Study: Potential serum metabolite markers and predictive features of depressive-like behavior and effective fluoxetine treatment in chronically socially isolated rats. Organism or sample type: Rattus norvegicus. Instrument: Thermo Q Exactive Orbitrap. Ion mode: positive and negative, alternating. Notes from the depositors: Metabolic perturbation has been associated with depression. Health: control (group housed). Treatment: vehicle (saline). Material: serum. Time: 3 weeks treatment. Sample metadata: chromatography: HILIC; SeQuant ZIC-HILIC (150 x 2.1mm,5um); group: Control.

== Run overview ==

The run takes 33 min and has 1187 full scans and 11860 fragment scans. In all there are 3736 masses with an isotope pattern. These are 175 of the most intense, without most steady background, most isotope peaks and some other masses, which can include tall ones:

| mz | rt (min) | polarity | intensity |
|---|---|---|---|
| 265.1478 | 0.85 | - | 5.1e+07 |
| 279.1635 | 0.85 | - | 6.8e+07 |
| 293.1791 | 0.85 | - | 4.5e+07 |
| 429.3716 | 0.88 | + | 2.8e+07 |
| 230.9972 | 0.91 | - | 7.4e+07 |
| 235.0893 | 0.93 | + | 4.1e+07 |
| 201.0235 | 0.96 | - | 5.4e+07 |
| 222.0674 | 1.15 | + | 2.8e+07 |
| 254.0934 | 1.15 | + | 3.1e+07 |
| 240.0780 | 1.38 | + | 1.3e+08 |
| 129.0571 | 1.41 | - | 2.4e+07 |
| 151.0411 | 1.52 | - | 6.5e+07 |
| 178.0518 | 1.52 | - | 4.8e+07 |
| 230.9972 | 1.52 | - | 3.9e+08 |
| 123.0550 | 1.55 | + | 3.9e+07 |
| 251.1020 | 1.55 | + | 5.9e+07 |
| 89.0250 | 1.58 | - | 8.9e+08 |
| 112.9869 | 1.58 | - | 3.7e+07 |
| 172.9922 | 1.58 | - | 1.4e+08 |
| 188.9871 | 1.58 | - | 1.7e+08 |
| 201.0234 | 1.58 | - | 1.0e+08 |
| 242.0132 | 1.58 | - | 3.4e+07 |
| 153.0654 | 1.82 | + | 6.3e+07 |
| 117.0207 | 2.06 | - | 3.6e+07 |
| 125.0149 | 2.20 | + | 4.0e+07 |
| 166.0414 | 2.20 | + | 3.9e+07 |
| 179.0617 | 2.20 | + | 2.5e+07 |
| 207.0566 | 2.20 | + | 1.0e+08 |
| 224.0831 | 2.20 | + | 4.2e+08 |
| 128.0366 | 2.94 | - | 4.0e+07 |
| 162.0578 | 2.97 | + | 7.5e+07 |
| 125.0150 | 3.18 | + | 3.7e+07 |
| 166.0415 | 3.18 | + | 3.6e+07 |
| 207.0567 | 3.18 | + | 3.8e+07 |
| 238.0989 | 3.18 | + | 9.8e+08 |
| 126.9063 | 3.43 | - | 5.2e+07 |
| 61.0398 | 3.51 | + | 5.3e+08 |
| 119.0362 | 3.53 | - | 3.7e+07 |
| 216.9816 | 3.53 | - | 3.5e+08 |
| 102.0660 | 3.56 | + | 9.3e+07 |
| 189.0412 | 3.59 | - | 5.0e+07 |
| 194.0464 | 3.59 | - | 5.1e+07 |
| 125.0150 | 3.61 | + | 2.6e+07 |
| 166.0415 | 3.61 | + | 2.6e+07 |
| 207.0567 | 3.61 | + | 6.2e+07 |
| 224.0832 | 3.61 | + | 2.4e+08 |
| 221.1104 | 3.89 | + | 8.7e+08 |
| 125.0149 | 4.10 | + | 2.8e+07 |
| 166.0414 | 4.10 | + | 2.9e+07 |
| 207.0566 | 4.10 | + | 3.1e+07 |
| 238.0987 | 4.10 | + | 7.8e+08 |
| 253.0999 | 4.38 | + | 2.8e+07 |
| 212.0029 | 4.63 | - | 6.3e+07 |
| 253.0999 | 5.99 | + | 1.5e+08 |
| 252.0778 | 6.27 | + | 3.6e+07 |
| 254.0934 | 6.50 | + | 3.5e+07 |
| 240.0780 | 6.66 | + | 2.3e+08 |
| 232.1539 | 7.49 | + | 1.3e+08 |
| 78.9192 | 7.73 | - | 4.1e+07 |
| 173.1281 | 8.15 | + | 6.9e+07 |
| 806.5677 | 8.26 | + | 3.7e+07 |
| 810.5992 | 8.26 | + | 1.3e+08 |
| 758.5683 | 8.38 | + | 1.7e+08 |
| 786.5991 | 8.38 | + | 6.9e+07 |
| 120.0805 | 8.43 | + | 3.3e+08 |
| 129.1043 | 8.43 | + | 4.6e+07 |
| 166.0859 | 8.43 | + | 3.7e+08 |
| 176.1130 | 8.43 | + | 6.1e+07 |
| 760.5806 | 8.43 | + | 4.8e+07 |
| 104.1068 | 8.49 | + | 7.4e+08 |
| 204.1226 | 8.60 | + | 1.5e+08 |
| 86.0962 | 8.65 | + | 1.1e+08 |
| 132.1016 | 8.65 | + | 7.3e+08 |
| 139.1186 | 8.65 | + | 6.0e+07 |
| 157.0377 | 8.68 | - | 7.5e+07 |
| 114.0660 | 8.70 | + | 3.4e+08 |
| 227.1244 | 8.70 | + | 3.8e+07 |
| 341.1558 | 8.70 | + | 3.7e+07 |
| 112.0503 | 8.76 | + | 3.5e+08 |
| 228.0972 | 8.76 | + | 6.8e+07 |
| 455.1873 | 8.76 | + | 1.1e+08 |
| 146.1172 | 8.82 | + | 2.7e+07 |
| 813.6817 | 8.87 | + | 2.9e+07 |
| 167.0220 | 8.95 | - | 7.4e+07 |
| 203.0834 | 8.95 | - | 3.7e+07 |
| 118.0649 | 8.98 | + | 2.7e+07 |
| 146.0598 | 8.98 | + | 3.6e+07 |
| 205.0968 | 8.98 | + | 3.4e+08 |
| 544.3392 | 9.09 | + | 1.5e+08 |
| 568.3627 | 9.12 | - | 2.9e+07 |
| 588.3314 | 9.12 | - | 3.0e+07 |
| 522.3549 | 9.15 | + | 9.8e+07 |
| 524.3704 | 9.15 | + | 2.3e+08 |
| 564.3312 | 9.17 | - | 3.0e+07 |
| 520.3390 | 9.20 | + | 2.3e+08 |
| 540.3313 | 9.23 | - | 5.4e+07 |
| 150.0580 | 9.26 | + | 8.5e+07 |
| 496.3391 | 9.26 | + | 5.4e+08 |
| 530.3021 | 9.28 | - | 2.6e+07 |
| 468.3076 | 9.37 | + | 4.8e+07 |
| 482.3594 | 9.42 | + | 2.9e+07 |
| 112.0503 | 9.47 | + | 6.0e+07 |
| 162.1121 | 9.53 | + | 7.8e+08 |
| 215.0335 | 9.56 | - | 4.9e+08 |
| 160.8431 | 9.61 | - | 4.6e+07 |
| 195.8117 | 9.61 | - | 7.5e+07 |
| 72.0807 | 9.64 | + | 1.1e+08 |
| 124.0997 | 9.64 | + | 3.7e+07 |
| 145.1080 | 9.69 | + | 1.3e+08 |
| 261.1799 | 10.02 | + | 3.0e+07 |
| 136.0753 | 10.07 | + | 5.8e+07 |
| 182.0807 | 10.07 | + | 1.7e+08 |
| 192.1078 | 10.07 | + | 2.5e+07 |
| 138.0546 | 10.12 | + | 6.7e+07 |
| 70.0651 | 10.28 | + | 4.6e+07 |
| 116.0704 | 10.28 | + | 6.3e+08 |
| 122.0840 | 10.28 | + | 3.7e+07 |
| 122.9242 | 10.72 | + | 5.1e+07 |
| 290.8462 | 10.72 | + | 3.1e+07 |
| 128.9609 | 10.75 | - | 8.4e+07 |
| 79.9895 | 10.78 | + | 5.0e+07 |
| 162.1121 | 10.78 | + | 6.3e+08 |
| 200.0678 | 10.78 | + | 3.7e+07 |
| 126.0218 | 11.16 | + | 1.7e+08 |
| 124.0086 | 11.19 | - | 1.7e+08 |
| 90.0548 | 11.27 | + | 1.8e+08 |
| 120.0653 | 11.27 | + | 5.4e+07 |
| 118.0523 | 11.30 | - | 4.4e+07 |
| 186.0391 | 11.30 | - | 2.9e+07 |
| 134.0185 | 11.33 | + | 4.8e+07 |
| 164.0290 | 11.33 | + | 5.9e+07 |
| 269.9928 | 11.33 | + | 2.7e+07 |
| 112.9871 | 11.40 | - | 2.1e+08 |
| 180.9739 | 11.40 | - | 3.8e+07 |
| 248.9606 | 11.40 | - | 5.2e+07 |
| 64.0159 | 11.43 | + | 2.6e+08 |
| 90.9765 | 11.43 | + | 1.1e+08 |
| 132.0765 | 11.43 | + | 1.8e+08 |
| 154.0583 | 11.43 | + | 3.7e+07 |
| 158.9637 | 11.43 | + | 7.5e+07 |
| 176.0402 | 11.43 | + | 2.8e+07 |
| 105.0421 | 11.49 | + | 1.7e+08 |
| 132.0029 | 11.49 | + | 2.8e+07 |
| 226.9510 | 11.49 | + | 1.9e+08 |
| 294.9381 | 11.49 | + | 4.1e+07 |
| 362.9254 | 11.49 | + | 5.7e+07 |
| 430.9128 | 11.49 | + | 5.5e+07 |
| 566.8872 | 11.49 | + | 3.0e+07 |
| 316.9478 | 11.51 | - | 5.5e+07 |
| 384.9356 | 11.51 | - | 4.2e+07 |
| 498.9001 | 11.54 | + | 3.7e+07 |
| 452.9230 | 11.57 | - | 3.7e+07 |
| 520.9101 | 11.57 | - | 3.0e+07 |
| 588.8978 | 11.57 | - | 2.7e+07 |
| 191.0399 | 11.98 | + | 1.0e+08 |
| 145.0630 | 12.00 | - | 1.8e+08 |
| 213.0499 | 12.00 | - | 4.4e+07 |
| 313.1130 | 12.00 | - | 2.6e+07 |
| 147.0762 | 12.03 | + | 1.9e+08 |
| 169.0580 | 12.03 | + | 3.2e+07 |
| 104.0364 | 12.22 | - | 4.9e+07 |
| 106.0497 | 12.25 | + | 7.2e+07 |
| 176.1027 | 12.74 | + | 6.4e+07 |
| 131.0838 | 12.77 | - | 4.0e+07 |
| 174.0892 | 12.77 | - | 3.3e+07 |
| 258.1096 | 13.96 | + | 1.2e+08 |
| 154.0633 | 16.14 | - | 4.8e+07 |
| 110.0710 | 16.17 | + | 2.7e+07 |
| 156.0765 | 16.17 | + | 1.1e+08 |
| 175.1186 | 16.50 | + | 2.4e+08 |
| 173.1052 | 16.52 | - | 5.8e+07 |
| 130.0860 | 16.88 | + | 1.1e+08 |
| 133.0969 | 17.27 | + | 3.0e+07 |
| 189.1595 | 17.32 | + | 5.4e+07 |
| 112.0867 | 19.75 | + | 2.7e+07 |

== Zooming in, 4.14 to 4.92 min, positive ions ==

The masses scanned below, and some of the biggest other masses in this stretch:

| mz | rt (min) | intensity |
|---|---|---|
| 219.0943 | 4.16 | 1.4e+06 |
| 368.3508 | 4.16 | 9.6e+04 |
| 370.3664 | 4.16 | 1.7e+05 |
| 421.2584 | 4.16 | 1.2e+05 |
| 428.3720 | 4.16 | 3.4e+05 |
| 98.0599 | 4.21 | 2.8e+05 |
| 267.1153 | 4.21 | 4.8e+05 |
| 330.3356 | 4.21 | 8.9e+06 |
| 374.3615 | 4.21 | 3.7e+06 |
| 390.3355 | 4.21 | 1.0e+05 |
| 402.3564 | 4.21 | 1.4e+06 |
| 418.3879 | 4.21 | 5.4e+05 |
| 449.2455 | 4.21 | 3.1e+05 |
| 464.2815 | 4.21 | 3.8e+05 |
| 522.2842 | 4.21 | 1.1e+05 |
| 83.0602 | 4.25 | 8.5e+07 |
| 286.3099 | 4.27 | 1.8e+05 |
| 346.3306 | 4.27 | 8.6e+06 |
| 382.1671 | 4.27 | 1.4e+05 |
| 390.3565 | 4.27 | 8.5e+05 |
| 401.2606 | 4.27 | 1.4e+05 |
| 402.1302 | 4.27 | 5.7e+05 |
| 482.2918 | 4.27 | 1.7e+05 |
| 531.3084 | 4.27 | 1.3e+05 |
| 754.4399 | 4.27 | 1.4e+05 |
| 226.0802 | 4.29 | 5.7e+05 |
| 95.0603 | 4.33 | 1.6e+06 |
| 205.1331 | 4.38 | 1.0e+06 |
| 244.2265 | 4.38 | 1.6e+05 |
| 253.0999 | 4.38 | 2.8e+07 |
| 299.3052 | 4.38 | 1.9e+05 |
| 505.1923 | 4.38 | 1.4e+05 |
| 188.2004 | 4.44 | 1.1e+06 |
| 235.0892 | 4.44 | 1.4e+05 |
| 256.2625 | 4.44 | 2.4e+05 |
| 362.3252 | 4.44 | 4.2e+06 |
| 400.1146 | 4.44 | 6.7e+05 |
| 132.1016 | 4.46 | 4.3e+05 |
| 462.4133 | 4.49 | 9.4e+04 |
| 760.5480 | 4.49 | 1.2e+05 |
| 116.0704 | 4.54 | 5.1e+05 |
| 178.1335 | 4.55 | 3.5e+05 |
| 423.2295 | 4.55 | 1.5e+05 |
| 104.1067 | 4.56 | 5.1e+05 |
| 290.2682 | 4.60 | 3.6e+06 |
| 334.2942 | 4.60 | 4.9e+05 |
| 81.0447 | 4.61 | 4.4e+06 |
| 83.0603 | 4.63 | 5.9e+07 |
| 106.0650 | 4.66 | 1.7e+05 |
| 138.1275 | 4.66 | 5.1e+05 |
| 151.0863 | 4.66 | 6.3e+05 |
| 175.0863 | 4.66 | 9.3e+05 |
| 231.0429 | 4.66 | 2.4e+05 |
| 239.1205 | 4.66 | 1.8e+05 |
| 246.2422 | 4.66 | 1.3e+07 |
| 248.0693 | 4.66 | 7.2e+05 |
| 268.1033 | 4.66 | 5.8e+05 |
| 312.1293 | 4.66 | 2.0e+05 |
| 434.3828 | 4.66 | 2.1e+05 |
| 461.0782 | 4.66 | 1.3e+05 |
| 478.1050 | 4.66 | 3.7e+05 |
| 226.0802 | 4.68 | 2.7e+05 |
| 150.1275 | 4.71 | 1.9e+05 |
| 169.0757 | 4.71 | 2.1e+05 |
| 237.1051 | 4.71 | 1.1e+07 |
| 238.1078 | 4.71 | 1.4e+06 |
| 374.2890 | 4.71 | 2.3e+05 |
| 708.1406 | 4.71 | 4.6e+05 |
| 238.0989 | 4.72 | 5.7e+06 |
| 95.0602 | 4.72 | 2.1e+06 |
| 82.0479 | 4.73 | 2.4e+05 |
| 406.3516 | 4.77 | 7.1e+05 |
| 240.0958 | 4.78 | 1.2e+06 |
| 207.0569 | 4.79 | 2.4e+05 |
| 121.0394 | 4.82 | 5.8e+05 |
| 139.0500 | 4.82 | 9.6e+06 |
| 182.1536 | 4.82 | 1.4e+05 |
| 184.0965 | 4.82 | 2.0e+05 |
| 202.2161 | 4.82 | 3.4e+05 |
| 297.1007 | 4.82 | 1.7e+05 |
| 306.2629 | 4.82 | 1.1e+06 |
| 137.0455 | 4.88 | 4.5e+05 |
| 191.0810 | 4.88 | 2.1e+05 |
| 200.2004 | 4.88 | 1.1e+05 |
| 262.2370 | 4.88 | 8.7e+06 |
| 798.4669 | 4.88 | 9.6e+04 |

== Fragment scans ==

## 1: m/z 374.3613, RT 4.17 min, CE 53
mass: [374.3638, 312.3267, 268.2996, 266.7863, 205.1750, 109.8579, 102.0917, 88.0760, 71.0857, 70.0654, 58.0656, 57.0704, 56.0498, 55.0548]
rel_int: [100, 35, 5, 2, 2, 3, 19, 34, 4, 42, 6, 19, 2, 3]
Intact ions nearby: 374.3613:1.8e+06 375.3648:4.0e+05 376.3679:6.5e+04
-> Best ion formula, uncertain: C22H48NO3+. (p = 0.58).
Possible structures for C22H47NO3 [M+H]+ (probability): 2-[hexadecyl-[2-(2-hydroxyethoxy)ethyl]amino]ethanol, CCCCCCCCCCCCCCCCN(CCO)CCOCCO, p=50% | not listed, p=50%
Fragment ions: m/z 374.3638 precursor | m/z 312.3267 C20H42NO+ loss of C2H6O2 | m/z 102.0917 C5H12NO+ | m/z 88.0760 C4H10NO+ | m/z 71.0857 C5H11+ | m/z 70.0654 C4H8N+ | m/z 58.0656 C3H8N+ | m/z 57.0704 C4H9+ | m/z 56.0498 C3H6N+ | m/z 55.0548 C4H7+

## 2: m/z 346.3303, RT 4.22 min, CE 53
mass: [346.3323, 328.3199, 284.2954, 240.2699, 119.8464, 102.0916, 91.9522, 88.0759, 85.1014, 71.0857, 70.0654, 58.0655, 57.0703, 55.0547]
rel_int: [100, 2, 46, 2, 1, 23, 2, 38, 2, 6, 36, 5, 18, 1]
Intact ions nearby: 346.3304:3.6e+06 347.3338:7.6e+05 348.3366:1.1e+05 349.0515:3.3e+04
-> [M+H]+ of C20H43NO3; a weak lead is 2-[2-(2-hydroxyethoxy)ethyl-tetradecylamino]ethanol, CCCCCCCCCCCCCCN(CCO)CCOCCO or something close to it. (p = 0.52).
Fragment ions: m/z 346.3323 precursor | m/z 284.2954 C18H38NO+ loss of C2H6O2 | m/z 240.2699 C16H34N+ loss of C4H10O3 | m/z 102.0916 C5H12NO+ | m/z 88.0759 C4H10NO+ | m/z 71.0857 C5H11+ | m/z 70.0654 C4H8N+ | m/z 58.0655 C3H8N+ | m/z 57.0703 C4H9+

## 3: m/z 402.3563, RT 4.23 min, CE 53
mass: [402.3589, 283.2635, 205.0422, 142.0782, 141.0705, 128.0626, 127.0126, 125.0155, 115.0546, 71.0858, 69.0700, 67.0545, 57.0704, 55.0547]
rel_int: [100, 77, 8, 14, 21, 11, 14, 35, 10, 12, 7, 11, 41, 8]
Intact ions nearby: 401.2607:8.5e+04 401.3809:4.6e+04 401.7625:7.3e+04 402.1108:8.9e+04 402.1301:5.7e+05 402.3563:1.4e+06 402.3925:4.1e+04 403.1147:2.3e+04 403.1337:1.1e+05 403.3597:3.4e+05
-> The ion is C23H48NO4+. A better scan would help confirm this. (p = 0.97).
Possible structures for C23H48NO4 [M]+ (probability): 2-hexadecanoyloxyethyl-bis(2-hydroxyethyl)-methylazanium, CCCCCCCCCCCCCCCC(=O)OCC[N+](C)(CCO)CCO, p=33% | not listed, p=67%
Fragment ions: m/z 402.3589 precursor | m/z 283.2635 C18H35O2+ loss of C5H13NO2 | m/z 115.0546 C9H7+ | m/z 71.0858 C5H11+ | m/z 69.0700 C5H9+ | m/z 67.0545 C5H7+ | m/z 57.0704 C4H9+ | m/z 55.0547 C4H7+

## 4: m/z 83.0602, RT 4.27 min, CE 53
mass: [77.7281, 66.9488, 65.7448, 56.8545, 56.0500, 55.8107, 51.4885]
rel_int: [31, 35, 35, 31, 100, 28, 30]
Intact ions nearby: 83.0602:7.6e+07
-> The ion is C4H7N2+. A better scan would help confirm this. Some main peaks are unassigned, so the spectrum may be mixed.

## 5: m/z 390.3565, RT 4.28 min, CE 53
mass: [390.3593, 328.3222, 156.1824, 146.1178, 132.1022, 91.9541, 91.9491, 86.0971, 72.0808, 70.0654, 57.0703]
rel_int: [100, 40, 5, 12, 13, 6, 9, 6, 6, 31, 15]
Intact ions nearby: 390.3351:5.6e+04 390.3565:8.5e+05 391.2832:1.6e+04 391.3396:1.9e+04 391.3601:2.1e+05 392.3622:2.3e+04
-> Best ion formula, uncertain: C22H48NO4+. (p = 0.65).
Fragment ions: m/z 390.3593 precursor | m/z 328.3222 C20H42NO2+ loss of C2H6O2 | m/z 146.1178 C7H16NO2+ | m/z 132.1022 C6H14NO2+ | m/z 86.0971 C5H12N+ | m/z 72.0808 C4H10N+ | m/z 70.0654 C4H8N+ | m/z 57.0703 C4H9+

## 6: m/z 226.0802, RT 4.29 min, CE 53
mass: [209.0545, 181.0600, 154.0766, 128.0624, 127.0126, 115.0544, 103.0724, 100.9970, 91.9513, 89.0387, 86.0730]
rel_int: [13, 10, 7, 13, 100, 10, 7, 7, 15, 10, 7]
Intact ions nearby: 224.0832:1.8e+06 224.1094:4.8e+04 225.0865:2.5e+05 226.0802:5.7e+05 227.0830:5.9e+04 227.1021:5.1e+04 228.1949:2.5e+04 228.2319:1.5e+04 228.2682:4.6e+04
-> The ion is C12H15ClNO+. What was isolated is the M+2 isotope of that ion.

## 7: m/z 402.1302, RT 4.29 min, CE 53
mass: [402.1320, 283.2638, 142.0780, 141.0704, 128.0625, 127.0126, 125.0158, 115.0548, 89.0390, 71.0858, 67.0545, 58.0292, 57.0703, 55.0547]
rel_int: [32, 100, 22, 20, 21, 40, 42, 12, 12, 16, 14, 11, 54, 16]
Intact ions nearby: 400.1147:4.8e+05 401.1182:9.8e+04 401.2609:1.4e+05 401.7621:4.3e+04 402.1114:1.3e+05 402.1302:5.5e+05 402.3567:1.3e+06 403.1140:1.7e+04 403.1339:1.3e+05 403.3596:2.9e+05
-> Formula: undetermined. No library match. The spectrum may be mixed.

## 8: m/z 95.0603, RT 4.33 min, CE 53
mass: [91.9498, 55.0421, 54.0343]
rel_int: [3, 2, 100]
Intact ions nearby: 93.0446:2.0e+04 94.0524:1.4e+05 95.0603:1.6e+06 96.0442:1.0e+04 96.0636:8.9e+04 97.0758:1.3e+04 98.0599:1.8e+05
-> The ion is C5H7N2+. (p = 1.00).
Fragment ions: m/z 54.0343 C3H4N+ loss of C2H3N

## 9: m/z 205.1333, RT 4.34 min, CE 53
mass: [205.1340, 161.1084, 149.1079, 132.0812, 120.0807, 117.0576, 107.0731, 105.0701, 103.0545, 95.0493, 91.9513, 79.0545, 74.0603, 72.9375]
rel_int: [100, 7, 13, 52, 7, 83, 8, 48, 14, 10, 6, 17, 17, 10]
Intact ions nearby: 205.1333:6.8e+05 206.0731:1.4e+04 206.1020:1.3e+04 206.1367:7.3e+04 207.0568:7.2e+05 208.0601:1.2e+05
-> C12H17N2O+; most likely C12H16N2O as [M+H]+. No structure assigned. (p = 0.94). Likely class: Benzene and substituted derivatives.
Fragment ions: m/z 205.1340 precursor | m/z 161.1084 C10H13N2+ loss of C2H4O | m/z 149.1079 C9H13N2+ loss of C3H4O | m/z 132.0812 C9H10N+ loss of C3H7NO | m/z 120.0807 C8H10N+ loss of C4H7NO | m/z 117.0576 C8H7N+• | m/z 105.0701 C8H9+ loss of C4H8N2O | m/z 103.0545 C8H7+ loss of C4H10N2O | m/z 95.0493 C6H7O+ loss of C6H10N2 | m/z 79.0545 C6H7+ loss of C6H10N2O | m/z 74.0603 C3H8NO+ loss of C9H9N

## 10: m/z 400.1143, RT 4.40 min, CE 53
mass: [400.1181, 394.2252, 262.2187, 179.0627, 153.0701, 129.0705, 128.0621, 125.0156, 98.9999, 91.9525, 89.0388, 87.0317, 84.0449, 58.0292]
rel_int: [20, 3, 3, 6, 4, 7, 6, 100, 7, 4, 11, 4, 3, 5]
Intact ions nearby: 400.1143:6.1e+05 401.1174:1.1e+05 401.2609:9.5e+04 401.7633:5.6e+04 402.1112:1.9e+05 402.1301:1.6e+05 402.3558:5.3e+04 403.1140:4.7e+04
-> Tentative formulas, best first: C18H23ClNO7+, score 0.72; C17H23NO8P+, score 0.21. Under C18H23ClNO7+: assigned product ions: 179.0627 C11H12Cl+, 153.0701 C12H9+, 129.0705 C10H9+, 125.0156 C7H6Cl+, 98.9999 C5H4Cl+, 89.0388 C7H5+. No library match.

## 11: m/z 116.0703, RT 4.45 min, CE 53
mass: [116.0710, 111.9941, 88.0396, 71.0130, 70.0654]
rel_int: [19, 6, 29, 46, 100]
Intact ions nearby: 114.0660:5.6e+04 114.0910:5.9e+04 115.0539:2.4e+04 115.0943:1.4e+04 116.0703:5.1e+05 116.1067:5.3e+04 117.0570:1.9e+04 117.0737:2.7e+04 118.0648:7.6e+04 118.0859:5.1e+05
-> C5H10NO2+; most likely C5H9NO2 as [M+H]+. No structure assigned. (p = 0.88). Likely class: Carboxylic acids and derivatives.
Possible structures for C5H9NO2 [M+H]+ (probability): Proline, O=C(O)C1CCCN1, p=41% | not listed, p=59%
Fragment ions: m/z 116.0710 precursor | m/z 88.0396 C3H6NO2+ loss of C2H4 | m/z 71.0130 C3H3O2+ loss of C2H7N | m/z 70.0654 C4H8N+ loss of CH2O2

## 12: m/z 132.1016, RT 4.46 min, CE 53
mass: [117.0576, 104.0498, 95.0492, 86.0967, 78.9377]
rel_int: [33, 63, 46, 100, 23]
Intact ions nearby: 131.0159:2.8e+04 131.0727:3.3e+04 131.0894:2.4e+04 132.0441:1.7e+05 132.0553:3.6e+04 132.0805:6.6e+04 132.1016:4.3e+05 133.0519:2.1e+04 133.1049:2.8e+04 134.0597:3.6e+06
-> C6H14NO2+; most likely C6H13NO2 as [M+H]+. No structure assigned.

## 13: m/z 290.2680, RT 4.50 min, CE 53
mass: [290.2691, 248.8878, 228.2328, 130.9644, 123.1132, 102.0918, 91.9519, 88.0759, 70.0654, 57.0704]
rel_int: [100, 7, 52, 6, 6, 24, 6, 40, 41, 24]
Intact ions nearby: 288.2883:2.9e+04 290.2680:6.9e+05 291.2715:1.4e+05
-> [M+H]+ of C16H35NO3; a weak lead is 2-[decyl-[2-(2-hydroxyethoxy)ethyl]amino]ethanol, CCCCCCCCCCN(CCO)CCOCCO or something close to it. (p = 0.67). Likely class: Organonitrogen compounds.
Fragment ions: m/z 290.2691 precursor | m/z 228.2328 C14H30NO+ loss of C2H6O2 | m/z 102.0918 C5H12NO+ loss of C11H24O2 | m/z 88.0759 C4H10NO+ | m/z 70.0654 C4H8N+ | m/z 57.0704 C4H9+

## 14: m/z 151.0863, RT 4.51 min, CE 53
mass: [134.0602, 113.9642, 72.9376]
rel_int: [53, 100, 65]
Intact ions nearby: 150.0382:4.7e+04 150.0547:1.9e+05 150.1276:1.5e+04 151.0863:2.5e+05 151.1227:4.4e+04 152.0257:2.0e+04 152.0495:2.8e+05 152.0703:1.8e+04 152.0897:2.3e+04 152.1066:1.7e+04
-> C8H11N2O+; most likely C8H10N2O as [M+H]+. No structure assigned.

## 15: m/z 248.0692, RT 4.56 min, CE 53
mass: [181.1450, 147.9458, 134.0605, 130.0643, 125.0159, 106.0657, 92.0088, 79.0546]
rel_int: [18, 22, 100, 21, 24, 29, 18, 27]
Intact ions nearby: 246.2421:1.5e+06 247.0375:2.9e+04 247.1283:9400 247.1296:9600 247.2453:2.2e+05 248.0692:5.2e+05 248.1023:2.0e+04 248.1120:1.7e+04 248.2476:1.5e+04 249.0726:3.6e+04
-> Tentative formulas, best first: C8H14N3O4S+, score 0.10. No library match.

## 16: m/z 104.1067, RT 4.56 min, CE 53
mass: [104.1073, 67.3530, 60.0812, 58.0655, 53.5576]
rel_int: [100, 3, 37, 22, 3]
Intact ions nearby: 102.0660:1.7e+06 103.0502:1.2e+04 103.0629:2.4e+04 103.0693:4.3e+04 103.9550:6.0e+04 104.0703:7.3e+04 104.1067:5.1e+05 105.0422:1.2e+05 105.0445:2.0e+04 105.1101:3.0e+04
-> [M]+ of C5H14NO; a weak lead is Choline, C[N+](C)(C)CCO or something close to it. (p = 0.62). Likely class: Organonitrogen compounds.
Possible structures for C5H14NO [M]+ (probability): Choline, C[N+](C)(C)CCO, p=47% | not listed, p=53%
Fragment ions: m/z 104.1073 precursor | m/z 60.0812 C3H10N+ loss of C2H4O | m/z 58.0655 C3H8N+ loss of C2H6O

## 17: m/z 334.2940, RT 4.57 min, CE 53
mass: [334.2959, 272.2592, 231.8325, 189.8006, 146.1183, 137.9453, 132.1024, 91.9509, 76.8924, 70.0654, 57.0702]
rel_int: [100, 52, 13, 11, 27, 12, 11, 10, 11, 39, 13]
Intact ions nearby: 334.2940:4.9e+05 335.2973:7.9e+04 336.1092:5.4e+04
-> [M+H]+ of C18H39NO4; probably 2-[2-[decyl-[2-(2-hydroxyethoxy)ethyl]amino]ethoxy]ethanol, CCCCCCCCCCN(CCOCCO)CCOCCO or a near isomer. (p = 0.70).
Fragment ions: m/z 334.2959 precursor | m/z 272.2592 C16H34NO2+ loss of C2H6O2 | m/z 146.1183 C7H16NO2+ loss of C11H24O2 | m/z 132.1024 C6H14NO2+ | m/z 70.0654 C4H8N+ | m/z 57.0702 C4H9+

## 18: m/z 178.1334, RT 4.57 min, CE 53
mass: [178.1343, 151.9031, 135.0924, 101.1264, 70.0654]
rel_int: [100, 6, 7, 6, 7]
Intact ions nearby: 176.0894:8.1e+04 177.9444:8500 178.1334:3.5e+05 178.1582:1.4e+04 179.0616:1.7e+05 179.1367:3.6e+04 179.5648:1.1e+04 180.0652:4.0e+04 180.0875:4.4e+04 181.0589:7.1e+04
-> Best ion formula, uncertain: C10H16N3+. (p = 0.90).
Possible structures for C10H15N3 [M+H]+ (probability): 4-piperazin-1-ylaniline, Nc1ccc(N2CCNCC2)cc1, p=26% | 7-piperazin-1-yl-4H-azepine, C1=CN=C(N2CCNCC2)C=CC1, p=4% | CC1=NN=C(C2=CCN(C)CC2)C1, p=3% | not listed, p=67%
Fragment ions: m/z 178.1343 precursor | m/z 135.0924 C8H11N2+ loss of C2H5N | m/z 70.0654 C4H8N+ loss of C6H8N2

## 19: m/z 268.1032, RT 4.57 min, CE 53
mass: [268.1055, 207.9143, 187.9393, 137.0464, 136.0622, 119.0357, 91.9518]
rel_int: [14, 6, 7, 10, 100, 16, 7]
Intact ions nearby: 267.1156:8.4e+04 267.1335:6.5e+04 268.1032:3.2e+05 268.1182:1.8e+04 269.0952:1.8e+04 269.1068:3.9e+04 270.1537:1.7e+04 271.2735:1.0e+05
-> Likely Adenosine, Nc1ncnc2c1ncn2C1OC(CO)C(O)C1O (C10H13N5O4, [M+H]+). (p = 0.84). Likely class: Purine nucleosides.
Possible structures for C10H13N5O4 [M+H]+ (probability): Adenosine, Nc1ncnc2c1ncn2C1OC(CO)C(O)C1O, p=84% | not listed, p=16%
Fragment ions: m/z 268.1055 precursor | m/z 137.0464 C5H5N4O+ loss of C5H9NO3 | m/z 136.0622 C5H6N5+ protonated adenine | m/z 119.0357 C5H3N4+ loss of C5H11NO4

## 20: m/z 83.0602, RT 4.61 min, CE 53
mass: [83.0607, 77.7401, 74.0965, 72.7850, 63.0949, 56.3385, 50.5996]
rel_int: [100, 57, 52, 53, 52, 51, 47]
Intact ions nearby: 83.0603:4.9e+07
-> The ion is C4H7N2+. A better scan would help confirm this. Some main peaks are unassigned, so the spectrum may be mixed.

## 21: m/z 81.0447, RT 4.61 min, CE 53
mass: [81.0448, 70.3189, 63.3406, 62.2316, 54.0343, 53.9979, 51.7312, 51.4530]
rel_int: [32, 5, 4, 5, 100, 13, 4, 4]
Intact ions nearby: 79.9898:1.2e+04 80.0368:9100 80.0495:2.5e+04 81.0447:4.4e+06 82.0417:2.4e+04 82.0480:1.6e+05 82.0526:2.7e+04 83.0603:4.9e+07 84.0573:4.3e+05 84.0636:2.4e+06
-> C4H5N2+; most likely C4H4N2 as [M+H]+. No structure assigned. (p = 0.88).
Possible structures for C4H4N2 [M+H]+ (probability): Pyrimidine, c1cncnc1, p=29% | Pyridazine, c1ccnnc1, p=7% | Pyrazine, c1cnccn1, p=7% | not listed, p=57%
Fragment ions: m/z 81.0448 precursor | m/z 54.0343 C3H4N+ loss of HCN

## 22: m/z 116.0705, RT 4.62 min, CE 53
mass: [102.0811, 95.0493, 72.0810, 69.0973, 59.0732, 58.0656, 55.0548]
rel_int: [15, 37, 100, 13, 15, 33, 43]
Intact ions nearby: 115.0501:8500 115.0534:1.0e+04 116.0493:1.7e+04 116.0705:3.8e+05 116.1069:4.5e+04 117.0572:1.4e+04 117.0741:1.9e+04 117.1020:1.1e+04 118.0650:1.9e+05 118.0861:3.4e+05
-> The ion is C5H10NO2+. (p = 1.00).
Fragment ions: m/z 72.0810 C4H10N+ loss of CO2 | m/z 58.0656 C3H8N+ loss of C2H2O2 | m/z 55.0548 C4H7+ loss of CH3NO2

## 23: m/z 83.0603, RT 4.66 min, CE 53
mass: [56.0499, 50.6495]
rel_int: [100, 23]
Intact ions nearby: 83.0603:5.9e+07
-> C4H7N2+; most likely C4H6N2 as [M+H]+. No structure assigned. A better scan would help confirm this. (p = 0.90).
Possible structures for C4H6N2 [M+H]+ (probability): Fomepizole, Cc1cn[nH]c1, p=34% | 4-methylimidazole, Cc1cnc[nH]1, p=6% | not listed, p=60%
Fragment ions: m/z 56.0499 C3H6N+ loss of HCN

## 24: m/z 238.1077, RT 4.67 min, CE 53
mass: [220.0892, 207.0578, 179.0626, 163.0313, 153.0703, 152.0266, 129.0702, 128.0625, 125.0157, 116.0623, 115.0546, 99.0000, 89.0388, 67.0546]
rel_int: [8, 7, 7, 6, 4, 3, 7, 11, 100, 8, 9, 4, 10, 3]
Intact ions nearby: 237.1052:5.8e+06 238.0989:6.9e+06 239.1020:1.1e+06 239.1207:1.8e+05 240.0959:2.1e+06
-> Best ion formula, uncertain: C12H17N2OS+. What was isolated is the M+1 isotope of that ion. The spectrum may be mixed.

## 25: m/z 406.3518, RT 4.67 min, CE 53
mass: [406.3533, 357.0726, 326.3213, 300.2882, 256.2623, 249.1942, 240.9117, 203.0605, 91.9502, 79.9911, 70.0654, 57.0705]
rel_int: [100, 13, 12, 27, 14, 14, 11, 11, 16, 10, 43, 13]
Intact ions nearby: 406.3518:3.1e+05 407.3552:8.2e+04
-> Best ion formula, uncertain: C22H48NO5+. A better scan would help confirm this.

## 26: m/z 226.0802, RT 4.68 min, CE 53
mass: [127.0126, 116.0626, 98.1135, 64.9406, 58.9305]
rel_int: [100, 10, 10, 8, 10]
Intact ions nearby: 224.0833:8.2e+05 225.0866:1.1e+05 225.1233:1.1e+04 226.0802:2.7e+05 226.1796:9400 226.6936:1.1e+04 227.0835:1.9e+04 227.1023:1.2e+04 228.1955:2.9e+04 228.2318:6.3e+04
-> Best ion formula, uncertain: C12H15ClNO+. What was isolated is the M+2 isotope of that ion.

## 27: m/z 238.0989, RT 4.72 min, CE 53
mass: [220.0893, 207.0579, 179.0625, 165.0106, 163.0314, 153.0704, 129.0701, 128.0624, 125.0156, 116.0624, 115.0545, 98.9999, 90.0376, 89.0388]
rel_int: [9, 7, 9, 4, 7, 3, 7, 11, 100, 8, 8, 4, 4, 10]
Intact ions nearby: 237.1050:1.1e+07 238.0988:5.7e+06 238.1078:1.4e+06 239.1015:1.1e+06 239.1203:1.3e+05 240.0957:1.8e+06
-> [M+H]+ of C13H16ClNO. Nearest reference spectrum Ketamine, C1(=O)CCCCC1(NC)c1ccccc1Cl; the fit is partial, so an isomer is as likely. Belongs to Benzenoids / Benzene and substituted derivatives.
Fragment ions: m/z 165.0106 C9H6ClO+ loss of C4H11N | m/z 163.0314 C10H8Cl+ loss of C3H9NO | m/z 129.0701 C10H9+ loss of C3H8ClNO | m/z 128.0624 C10H8+• | m/z 125.0156 C7H6Cl+ loss of C6H11NO | m/z 115.0545 C9H7+ loss of C4H10ClNO | m/z 98.9999 C5H4Cl+ loss of C8H13NO | m/z 89.0388 C7H5+ loss of C6H12ClNO

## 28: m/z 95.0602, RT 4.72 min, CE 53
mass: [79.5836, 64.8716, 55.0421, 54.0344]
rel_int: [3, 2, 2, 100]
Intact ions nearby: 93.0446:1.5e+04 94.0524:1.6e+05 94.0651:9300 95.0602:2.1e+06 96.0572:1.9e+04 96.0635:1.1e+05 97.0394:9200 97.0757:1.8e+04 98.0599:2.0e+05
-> The ion is C5H7N2+. (p = 1.00).
Fragment ions: m/z 54.0344 C3H4N+ loss of C2H3N

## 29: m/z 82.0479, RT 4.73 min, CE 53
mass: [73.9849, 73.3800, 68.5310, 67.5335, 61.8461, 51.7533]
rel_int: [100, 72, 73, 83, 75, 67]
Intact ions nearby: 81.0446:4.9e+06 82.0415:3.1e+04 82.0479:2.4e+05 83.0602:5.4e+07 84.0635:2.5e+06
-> The ion is C4H5N2+. What was isolated is the M+1 isotope of that ion.

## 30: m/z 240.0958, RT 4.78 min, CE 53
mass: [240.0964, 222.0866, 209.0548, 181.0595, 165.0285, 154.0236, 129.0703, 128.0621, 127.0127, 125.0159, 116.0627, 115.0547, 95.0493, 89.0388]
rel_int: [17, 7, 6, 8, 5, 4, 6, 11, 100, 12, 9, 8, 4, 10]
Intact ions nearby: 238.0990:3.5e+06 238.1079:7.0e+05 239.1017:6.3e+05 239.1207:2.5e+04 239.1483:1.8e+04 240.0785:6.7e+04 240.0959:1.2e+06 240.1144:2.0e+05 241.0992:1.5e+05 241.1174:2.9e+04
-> The ion is C13H17ClNO+. What was isolated is the M+2 isotope of that ion.

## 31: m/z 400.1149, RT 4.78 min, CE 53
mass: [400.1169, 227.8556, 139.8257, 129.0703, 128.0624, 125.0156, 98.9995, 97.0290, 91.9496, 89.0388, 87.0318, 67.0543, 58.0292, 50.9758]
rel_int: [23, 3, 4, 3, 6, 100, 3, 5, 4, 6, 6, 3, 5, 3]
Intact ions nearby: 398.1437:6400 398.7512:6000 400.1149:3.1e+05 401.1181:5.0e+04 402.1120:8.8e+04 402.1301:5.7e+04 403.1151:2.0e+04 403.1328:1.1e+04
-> Tentative formulas, best first: C18H23ClNO7+, score 0.69; C17H23NO8P+, score 0.30. Under C18H23ClNO7+: assigned ions: 125.0156 C7H6Cl+, 97.0290 C5H5O2+, 89.0388 C7H5+. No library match.

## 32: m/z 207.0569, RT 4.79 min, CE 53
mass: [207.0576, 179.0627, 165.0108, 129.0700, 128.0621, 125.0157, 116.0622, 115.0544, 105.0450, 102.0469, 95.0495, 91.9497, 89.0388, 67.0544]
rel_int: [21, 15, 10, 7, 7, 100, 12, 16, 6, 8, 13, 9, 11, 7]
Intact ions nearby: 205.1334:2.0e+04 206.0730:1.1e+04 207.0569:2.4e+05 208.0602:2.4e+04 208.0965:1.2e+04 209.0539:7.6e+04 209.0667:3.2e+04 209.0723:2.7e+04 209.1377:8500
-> The ion is C12H12ClO+. (p = 0.99).
Possible structures for C12H13ClO2 [M+H-H2O]+ (probability): 2-(2-chlorophenyl)-2-hydroxycyclohexan-1-one, O=C1CCCCC1(O)c1ccccc1Cl, p=15% | not listed, p=85%
Fragment ions: m/z 207.0576 precursor | m/z 179.0627 C11H12Cl+ loss of CO | m/z 165.0108 C9H6ClO+ loss of C3H6 | m/z 129.0700 C10H9+ loss of C2H3ClO | m/z 125.0157 C7H6Cl+ loss of C5H6O | m/z 116.0622 C9H8+• | m/z 115.0544 C9H7+ loss of C3H5ClO | m/z 95.0495 C6H7O+ loss of C6H5Cl | m/z 89.0388 C7H5+ loss of C5H7ClO | m/z 67.0544 C5H7+ loss of C7H5ClO

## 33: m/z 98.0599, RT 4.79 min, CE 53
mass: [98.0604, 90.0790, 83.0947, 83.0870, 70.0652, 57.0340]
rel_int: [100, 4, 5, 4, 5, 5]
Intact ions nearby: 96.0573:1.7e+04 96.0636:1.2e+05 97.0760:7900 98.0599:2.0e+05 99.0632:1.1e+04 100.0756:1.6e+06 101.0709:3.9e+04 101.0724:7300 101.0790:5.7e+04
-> Best ion formula, uncertain: C5H8NO+.

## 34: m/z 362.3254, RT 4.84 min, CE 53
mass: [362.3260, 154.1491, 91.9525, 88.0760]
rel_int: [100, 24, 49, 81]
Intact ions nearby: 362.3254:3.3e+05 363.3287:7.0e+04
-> Best ion formula, uncertain: C20H44NO4+. (p = 0.66).
Fragment ions: m/z 362.3260 precursor | m/z 88.0760 C4H10NO+

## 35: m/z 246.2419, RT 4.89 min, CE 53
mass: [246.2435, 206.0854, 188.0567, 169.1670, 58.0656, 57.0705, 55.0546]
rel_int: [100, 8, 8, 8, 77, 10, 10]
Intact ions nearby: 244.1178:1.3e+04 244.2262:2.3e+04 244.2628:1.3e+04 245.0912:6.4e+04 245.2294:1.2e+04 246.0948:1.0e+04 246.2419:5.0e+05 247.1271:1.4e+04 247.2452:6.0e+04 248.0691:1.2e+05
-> The ion is C14H32NO2+. (p = 0.91).
Fragment ions: m/z 246.2435 precursor | m/z 58.0656 C3H8N+ loss of C11H24O2 | m/z 57.0705 C4H9+ loss of C10H23NO2 | m/z 55.0546 C4H7+

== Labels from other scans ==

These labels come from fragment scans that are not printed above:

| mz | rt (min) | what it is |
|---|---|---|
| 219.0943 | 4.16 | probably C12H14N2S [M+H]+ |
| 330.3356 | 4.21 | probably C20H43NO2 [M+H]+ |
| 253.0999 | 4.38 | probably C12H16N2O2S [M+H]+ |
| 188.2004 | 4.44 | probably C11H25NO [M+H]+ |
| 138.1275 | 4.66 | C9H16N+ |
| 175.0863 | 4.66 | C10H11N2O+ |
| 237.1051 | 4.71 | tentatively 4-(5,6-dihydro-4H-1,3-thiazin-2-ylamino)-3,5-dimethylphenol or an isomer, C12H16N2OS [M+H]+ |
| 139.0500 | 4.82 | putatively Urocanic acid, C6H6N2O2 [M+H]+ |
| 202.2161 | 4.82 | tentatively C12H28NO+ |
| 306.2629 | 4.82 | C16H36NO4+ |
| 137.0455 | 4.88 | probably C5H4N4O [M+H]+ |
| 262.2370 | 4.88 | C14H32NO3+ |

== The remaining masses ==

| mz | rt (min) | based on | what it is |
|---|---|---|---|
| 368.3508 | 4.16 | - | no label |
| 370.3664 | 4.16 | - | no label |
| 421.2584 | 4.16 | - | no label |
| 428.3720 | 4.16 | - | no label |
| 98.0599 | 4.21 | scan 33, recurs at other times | tentatively C5H8NO+ (perhaps background, or a peak's tail) |
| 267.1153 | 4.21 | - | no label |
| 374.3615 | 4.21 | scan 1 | tentatively C22H48NO3+ |
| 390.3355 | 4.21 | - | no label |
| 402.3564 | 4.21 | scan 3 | probably C23H48NO4+ |
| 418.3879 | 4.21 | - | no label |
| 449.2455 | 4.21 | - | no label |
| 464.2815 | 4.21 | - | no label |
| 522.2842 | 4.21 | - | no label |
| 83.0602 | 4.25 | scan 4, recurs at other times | probably C4H7N2+ (the spectrum may be mixed) (perhaps background, or a peak's tail) |
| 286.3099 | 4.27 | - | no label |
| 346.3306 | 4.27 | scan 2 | tentatively 2-[2-(2-hydroxyethoxy)ethyl-tetradecylamino]ethanol or an isomer, C20H43NO3 [M+H]+, usually a lab contaminant |
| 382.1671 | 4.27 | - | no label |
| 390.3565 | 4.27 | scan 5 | tentatively C22H48NO4+ |
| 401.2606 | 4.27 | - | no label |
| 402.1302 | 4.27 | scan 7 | no label |
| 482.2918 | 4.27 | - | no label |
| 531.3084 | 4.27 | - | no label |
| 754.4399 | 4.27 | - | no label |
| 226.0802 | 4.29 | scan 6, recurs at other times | perhaps an isotope peak of C12H15ClNO+ (perhaps background, or a peak's tail) |
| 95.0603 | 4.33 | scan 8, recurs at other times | C5H7N2+ (perhaps background, or a peak's tail) |
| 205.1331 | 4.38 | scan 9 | probably C12H16N2O [M+H]+ |
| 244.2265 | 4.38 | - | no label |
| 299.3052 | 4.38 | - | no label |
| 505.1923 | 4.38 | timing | probably [2M+H]+ of the molecule that gives 253.0999 (C12H16N2O2S) |
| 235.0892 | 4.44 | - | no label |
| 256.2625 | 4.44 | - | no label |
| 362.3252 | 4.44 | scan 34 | tentatively C20H44NO4+ |
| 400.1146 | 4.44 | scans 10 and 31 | no label |
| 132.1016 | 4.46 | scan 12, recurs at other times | probably C6H13NO2 [M+H]+ (perhaps background, or a peak's tail) |
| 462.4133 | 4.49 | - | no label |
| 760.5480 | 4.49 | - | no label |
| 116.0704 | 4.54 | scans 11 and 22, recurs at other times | probably C5H9NO2 [M+H]+ (perhaps background, or a peak's tail) |
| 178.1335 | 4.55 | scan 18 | tentatively C10H16N3+ |
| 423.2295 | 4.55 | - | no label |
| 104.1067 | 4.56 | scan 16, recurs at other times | tentatively Choline or an isomer, C5H14NO [M]+ (perhaps background, or a peak's tail) |
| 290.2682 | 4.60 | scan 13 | tentatively 2-[decyl-[2-(2-hydroxyethoxy)ethyl]amino]ethanol or an isomer, C16H35NO3 [M+H]+, usually a lab contaminant |
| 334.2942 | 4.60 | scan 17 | likely 2-[2-[decyl-[2-(2-hydroxyethoxy)ethyl]amino]ethoxy]ethanol or an isomer, C18H39NO4 [M+H]+, usually a lab contaminant |
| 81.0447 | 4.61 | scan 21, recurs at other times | probably C4H4N2 [M+H]+ (perhaps background, or a peak's tail) |
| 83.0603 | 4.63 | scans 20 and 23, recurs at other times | probably C4H6N2 [M+H]+ (perhaps background, or a peak's tail) |
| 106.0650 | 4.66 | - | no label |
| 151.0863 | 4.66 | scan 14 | probably C8H10N2O [M+H]+ |
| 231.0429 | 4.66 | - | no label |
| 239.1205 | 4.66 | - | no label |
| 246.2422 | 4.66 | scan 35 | C14H32NO2+ |
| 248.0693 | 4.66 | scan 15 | no label |
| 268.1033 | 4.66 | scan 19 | likely Adenosine, C10H13N5O4 [M+H]+ |
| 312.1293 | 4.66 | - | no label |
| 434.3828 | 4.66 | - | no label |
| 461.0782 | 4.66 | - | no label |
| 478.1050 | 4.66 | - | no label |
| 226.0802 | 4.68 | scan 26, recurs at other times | perhaps an isotope peak of C12H15ClNO+ (perhaps background, or a peak's tail) |
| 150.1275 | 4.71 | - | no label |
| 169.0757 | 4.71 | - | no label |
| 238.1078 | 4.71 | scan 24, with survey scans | probably an isotope peak of 237.1051 |
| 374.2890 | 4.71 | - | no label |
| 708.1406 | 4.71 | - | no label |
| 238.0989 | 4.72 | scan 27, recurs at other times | tentatively Ketamine or an isomer, C13H16ClNO [M+H]+ (perhaps background, or a peak's tail) |
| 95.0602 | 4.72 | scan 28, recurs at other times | C5H7N2+ (perhaps background, or a peak's tail) |
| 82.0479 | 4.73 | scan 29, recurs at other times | perhaps an isotope peak of C4H5N2+ (perhaps background, or a peak's tail) |
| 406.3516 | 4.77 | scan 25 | tentatively C22H48NO5+ |
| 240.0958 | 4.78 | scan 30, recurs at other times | perhaps an isotope peak of C13H17ClNO+ (perhaps background, or a peak's tail) |
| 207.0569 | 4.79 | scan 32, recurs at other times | C12H12ClO+ (perhaps background, or a peak's tail) |
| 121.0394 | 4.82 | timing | probably [M+H-H2O]+ of the molecule that gives 139.0500 (putatively Urocanic acid) |
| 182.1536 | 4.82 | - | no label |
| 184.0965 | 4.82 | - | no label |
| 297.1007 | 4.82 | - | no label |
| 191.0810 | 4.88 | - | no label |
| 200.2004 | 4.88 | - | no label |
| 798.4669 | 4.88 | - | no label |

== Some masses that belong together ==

- At 4.38 min, 2 masses probably come from one molecule, C12H16N2O2S: 253.0999 [M+H]+ and 505.1923 [2M+H]+.
- At 4.82 min, 2 masses probably come from one molecule, putatively Urocanic acid (C6H6N2O2): 139.0500 [M+H]+ and 121.0394 [M+H-H2O]+.